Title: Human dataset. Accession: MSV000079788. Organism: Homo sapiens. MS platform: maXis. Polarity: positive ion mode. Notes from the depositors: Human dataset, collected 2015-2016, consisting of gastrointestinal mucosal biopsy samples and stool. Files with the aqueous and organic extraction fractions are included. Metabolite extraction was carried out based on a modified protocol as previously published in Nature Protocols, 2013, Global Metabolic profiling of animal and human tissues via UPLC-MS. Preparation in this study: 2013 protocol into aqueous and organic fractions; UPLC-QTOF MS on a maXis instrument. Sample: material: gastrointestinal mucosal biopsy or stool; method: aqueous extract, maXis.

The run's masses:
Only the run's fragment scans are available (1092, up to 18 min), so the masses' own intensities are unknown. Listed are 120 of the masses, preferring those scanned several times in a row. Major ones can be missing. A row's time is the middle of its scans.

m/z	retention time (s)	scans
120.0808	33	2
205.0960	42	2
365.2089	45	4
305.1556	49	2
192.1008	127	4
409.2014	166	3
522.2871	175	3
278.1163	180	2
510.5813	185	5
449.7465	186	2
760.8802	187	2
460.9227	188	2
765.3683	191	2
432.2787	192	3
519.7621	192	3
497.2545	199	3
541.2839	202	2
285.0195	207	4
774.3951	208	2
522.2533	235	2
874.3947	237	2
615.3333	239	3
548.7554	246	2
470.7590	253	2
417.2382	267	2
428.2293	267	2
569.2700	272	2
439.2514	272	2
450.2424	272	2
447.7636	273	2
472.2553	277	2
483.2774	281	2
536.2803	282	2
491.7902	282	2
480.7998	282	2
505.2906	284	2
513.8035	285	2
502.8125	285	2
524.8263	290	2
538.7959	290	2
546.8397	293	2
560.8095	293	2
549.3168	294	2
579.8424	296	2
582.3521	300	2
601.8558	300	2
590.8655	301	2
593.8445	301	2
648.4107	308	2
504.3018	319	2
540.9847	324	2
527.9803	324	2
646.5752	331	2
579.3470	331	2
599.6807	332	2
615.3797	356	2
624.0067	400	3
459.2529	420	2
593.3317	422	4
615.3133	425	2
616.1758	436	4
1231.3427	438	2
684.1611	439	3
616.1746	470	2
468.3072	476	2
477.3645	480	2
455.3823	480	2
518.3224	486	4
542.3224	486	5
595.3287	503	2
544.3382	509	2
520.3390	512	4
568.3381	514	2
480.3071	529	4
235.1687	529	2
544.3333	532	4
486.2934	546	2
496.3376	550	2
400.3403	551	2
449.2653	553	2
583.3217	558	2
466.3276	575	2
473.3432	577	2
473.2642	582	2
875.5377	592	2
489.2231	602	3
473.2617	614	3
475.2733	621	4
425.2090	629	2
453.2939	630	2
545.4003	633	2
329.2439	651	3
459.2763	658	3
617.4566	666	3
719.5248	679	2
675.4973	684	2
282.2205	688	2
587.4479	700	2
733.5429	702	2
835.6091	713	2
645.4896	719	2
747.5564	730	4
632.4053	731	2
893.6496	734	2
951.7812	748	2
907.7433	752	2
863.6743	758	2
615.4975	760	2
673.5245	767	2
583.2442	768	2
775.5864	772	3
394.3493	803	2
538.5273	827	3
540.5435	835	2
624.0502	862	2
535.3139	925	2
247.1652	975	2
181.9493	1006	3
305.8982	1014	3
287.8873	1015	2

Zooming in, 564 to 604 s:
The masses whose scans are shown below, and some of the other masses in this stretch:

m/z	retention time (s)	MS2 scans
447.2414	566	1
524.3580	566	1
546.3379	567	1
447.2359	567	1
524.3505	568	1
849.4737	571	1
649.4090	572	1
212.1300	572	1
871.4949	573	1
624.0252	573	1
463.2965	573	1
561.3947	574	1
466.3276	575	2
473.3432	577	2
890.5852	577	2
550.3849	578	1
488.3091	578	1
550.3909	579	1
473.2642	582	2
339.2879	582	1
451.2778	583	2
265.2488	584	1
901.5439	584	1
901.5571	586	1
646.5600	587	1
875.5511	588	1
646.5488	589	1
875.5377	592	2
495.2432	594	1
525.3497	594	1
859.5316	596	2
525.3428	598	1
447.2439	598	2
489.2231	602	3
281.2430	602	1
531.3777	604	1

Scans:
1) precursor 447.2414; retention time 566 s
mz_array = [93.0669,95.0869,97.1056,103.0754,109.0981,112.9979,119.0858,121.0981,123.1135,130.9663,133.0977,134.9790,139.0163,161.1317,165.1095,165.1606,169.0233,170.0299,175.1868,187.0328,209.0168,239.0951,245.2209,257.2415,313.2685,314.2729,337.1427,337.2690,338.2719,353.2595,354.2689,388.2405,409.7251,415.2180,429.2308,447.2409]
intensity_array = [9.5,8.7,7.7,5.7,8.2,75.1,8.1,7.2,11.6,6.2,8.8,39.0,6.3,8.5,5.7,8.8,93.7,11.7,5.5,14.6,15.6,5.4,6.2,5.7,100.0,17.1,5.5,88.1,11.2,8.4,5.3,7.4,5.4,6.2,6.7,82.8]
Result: Small ions: 161.1317 C12H17+, 119.0858 C9H11+.

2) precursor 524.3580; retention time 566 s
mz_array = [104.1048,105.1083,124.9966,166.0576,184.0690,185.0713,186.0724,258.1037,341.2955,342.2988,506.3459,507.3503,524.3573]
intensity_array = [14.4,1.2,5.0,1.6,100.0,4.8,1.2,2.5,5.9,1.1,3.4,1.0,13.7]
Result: Best ion formula, uncertain: C26H53NO7P+. What was isolated is the M+2 isotope of that ion.

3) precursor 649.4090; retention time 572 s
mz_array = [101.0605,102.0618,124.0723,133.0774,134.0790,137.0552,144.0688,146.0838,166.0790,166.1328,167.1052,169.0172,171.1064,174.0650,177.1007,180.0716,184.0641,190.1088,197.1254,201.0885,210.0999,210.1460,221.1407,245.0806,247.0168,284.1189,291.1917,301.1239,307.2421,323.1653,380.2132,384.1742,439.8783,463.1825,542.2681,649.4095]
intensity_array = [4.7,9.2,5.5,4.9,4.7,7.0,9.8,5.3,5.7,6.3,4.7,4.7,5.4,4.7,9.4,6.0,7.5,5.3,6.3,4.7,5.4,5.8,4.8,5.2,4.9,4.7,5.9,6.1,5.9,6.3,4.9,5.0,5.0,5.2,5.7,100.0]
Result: Best ion formula, uncertain: C33H62O10P+. This ion alone may not settle the call.

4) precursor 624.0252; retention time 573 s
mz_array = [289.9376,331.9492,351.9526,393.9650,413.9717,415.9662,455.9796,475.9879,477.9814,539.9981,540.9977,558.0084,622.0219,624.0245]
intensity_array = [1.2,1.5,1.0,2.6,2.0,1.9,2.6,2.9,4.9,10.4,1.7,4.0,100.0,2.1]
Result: Reads as inorganic or metal-containing ion. This scan alone may not settle the call. (p = 0.71)

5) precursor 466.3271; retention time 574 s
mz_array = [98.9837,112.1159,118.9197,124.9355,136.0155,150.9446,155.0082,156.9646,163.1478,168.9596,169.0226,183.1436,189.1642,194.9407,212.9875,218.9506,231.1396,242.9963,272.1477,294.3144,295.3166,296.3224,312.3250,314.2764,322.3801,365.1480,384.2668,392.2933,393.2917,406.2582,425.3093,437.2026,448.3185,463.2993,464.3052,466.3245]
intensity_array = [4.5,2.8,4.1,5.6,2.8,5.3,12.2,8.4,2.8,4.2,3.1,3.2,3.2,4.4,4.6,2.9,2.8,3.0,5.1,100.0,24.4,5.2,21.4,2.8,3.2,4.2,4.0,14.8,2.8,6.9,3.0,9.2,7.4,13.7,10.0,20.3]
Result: A weak lead: LPE O-18:1, C23H48NO6P, [M+H]+. This scan alone may not settle the call. (p = 0.55).
Fragment ions:
m/z 466.3245 C23H49NO6P+ precursor
m/z 448.3185 C23H47NO5P+ (loss of H2O)
m/z 392.2933 C20H43NO4P+ (loss of C3H6O2)
m/z 312.3250 C20H42NO+
m/z 294.3144 C20H40N+
m/z 98.9837 H4O4P+

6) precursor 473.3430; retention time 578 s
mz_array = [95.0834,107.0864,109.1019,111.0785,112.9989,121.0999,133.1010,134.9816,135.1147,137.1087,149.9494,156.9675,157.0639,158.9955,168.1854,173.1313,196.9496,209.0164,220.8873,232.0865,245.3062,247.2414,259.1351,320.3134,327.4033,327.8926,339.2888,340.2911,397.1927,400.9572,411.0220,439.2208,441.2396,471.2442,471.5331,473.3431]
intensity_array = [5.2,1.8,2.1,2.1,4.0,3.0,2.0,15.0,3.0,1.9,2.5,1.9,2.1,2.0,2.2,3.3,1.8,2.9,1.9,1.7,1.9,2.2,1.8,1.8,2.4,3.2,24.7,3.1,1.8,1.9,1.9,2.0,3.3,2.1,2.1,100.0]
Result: Small ions: 133.1010 C10H13+, 109.1019 C8H13+, 107.0864 C8H11+.

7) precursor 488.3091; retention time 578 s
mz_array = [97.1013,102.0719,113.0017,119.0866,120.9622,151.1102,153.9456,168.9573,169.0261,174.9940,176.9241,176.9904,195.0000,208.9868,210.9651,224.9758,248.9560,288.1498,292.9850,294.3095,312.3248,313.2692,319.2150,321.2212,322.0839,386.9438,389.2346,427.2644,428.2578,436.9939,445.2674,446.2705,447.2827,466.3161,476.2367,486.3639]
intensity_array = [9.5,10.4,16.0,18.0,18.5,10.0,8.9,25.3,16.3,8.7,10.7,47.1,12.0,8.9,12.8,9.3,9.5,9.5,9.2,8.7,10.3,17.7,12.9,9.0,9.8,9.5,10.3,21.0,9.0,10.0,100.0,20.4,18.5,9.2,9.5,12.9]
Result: Elutes with scan 5, and the two masses fit one molecule, C23H48NO6P, as [M+H]+ there and [M+Na]+ here. Probably LPE O-18:1, C23H48NO6P, as [M+Na]+. (p = 0.76).
Fragment ions:
m/z 445.2674 C21H43NaO6P+ (loss of C2H5N)
m/z 312.3248 C20H42NO+
m/z 176.9904 C3H7NaO5P+
m/z 151.1102 C10H15O+
m/z 97.1013 C7H13+

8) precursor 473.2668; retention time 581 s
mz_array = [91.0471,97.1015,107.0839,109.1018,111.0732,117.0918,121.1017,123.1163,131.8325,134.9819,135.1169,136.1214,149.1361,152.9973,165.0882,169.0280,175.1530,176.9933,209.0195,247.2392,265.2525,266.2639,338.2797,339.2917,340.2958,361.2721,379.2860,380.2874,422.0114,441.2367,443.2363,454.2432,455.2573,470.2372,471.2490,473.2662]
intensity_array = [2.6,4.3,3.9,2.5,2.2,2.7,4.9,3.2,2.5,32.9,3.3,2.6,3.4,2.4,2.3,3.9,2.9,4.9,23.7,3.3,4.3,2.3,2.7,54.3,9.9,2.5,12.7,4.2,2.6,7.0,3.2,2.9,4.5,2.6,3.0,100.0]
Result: The ion is C22H43NaO7P+. This scan alone may not settle the call.

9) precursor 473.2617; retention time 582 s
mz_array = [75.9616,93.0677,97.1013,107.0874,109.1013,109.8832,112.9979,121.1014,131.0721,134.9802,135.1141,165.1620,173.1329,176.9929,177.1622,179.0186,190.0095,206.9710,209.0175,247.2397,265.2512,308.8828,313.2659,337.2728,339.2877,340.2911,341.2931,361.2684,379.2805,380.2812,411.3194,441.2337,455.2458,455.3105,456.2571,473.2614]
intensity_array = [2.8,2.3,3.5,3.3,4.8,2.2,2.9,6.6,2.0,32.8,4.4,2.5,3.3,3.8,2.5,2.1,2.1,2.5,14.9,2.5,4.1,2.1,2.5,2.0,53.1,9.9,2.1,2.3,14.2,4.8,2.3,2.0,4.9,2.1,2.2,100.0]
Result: Likely formula C22H43O7P ([M+Na]+, ion C22H43NaO7P+). (p = 0.92). Class: Glycerophospholipids.
Fragment ions:
m/z 473.2614 C22H43NaO7P+ precursor
m/z 379.2805 C21H40NaO4+ (loss of CH3O3P)
m/z 361.2684 C21H38NaO3+
m/z 209.0175 C4H11NaO6P+
m/z 173.1329 C13H17+
m/z 134.9802 CH5NaO4P+
m/z 121.1014 C9H13+
m/z 109.1013 C8H13+
m/z 97.1013 C7H13+

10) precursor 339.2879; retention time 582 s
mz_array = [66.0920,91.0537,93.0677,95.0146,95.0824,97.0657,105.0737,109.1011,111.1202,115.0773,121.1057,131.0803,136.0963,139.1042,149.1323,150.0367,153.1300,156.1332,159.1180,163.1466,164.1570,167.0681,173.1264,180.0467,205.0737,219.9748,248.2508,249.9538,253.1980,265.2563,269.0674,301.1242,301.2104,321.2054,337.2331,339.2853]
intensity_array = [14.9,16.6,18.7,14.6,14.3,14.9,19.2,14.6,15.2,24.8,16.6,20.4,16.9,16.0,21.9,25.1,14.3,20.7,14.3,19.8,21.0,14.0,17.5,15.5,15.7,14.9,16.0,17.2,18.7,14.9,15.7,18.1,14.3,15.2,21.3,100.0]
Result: Best ion formula, uncertain: C21H39O3+. Some main peaks are unassigned, so the spectrum may be mixed.

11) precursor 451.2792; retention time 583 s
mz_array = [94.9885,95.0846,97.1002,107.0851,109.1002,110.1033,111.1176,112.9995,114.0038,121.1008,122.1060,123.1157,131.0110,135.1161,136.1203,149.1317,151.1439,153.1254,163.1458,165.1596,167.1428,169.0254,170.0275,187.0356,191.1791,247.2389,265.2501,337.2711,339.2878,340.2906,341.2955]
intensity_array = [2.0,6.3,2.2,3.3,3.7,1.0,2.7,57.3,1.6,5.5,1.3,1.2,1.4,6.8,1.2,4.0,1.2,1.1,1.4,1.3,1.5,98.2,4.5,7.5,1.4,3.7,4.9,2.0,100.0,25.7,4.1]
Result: [M+H]+ of C22H43O7P; a weak lead is CCCCCCCCC=CCCCCCCCC(=O)OCC(O)COP(=O)(O)OC or something close to it. (p = 0.53).
Fragment ions:
m/z 339.2878 C21H39O3+
m/z 265.2501 C18H33O+
m/z 187.0356 C4H12O6P+
m/z 169.0254 C4H10O5P+
m/z 135.1161 C10H15+
m/z 121.1008 C9H13+
m/z 112.9995 CH6O4P+
m/z 95.0846 C7H11+

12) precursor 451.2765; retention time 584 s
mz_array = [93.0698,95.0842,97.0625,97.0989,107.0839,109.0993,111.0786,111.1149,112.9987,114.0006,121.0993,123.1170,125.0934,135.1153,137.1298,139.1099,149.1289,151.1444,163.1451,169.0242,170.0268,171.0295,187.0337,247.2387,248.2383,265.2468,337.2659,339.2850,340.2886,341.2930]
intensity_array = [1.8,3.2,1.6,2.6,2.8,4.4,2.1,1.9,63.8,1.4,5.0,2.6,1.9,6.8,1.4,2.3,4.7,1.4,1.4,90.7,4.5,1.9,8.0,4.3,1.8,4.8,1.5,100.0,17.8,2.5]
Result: The ion is C22H44O7P+. (p = 0.96). Class: Glycerophospholipids.
Fragment ions:
m/z 169.0242 C4H10O5P+
m/z 135.1153 C10H15+
m/z 121.0993 C9H13+
m/z 112.9987 CH6O4P+

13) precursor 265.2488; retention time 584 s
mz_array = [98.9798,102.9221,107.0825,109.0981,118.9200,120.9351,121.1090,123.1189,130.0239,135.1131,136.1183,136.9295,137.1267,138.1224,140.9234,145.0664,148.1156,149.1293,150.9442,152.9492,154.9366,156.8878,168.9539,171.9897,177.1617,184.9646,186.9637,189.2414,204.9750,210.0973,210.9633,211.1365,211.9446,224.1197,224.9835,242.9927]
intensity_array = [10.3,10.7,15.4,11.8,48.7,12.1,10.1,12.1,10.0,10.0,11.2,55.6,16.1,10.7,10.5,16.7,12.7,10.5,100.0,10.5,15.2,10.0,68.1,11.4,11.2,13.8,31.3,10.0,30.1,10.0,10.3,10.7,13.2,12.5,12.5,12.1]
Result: Unknown.

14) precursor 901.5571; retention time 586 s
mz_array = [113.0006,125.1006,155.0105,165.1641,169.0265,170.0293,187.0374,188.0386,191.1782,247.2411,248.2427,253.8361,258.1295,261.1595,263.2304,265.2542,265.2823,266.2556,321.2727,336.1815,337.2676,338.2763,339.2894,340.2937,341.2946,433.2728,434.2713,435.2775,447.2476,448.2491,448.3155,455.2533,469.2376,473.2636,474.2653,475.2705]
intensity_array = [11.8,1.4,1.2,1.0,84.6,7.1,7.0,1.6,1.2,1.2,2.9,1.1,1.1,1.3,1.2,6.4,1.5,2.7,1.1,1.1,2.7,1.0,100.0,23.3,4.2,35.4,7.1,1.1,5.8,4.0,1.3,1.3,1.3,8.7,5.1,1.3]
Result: Appears at about the same time as scan 9, and the two masses fit one molecule, C22H43O7P, as [M+Na]+ there and [2M+H]+ here. That would make the ion C44H87O14P2+.
Fragment ions:
m/z 339.2894 C21H39O3+
m/z 113.0006 CH6O4P+

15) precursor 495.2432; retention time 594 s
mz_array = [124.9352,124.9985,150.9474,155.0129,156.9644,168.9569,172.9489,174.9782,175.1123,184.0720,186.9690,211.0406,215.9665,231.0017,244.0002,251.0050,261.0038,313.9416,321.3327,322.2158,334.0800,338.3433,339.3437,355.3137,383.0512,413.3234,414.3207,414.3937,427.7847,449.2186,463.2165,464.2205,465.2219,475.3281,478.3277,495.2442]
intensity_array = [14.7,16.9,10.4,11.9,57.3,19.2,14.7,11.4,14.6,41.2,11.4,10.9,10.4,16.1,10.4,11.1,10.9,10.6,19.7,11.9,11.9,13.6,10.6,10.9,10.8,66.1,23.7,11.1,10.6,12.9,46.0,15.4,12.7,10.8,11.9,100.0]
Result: Neutral losses: CH4O to 463.2165.

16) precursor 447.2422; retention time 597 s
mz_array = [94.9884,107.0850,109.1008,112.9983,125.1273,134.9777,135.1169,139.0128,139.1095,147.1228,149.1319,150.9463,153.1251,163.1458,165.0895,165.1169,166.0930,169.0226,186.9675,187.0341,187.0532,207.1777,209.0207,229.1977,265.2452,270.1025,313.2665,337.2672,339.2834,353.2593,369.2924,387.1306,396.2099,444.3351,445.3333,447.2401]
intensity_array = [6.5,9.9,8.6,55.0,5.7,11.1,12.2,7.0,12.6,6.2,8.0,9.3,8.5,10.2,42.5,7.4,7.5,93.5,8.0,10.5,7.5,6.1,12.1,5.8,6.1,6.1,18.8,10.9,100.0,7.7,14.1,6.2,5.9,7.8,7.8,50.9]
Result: Small ions: 169.0226 C6H5N2O4+, 149.1319 C11H17+, 147.1228 C5H15N4O+, 139.0128 C5H3N2O3+, 135.1169 C10H15+, 109.1008 C8H13+, 107.0850 C8H11+.

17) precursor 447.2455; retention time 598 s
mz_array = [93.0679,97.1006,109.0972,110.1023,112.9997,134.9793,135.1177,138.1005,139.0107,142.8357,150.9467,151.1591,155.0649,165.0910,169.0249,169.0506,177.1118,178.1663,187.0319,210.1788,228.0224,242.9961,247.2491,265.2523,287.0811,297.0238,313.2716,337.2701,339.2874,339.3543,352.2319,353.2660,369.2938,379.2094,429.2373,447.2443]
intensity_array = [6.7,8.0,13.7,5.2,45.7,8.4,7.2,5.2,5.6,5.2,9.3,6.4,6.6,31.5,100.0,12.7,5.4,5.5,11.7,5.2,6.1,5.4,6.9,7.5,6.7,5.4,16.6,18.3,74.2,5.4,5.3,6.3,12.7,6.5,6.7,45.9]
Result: Small ions: 97.1006 C7H13+.

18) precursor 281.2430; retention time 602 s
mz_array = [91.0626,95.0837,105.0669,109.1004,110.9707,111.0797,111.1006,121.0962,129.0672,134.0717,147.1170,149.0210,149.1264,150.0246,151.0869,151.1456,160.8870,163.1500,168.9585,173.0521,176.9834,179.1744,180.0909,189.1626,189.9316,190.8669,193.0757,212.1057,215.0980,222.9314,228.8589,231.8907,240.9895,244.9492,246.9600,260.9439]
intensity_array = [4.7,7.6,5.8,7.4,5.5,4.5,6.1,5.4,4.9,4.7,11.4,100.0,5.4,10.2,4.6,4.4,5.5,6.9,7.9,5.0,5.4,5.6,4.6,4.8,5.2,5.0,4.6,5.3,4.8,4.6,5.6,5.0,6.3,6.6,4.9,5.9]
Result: Small ions: 121.0962 C4H13N2O2+.

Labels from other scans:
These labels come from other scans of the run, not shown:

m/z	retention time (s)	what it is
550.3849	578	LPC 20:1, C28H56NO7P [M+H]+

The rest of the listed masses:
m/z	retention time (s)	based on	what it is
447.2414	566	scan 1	no label
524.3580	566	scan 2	perhaps an isotope peak of C26H53NO7P+
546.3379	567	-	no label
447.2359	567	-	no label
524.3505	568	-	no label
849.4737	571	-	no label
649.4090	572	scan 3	tentatively C33H62O10P+
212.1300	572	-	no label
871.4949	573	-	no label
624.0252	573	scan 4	probably an inorganic or metal-containing ion
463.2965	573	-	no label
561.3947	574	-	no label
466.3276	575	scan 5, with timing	probably [M+H]+ of the molecule that gives 488.3091 (likely LPE O-18:1)
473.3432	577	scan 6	no label
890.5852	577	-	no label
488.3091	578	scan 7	likely LPE O-18:1, C23H48NO6P [M+Na]+
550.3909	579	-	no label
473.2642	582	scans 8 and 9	probably C22H43O7P [M+Na]+
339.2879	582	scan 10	tentatively C21H39O3+ (the spectrum may be mixed)
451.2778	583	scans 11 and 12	tentatively CCCCCCCCC=CCCCCCCCC(=O)OCC(O)COP(=O)(O)OC or an isomer, C22H43O7P [M+H]+
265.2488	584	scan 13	no label
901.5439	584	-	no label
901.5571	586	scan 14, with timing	probably [2M+H]+ of the molecule that gives 473.2642 (C22H43O7P)
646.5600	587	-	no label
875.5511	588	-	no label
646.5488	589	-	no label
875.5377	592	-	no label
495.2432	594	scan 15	no label
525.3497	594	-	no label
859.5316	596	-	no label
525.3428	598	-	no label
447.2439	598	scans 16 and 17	no label
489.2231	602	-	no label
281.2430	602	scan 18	no label
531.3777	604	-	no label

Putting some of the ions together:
- At 578 s, 2 masses probably come from one molecule, likely LPE O-18:1 (C23H48NO6P): 488.3091 [M+Na]+ and 466.3276 [M+H]+.
- At 582 s, 2 masses probably come from one molecule, C22H43O7P: 473.2642 [M+Na]+ and 901.5571 [2M+H]+.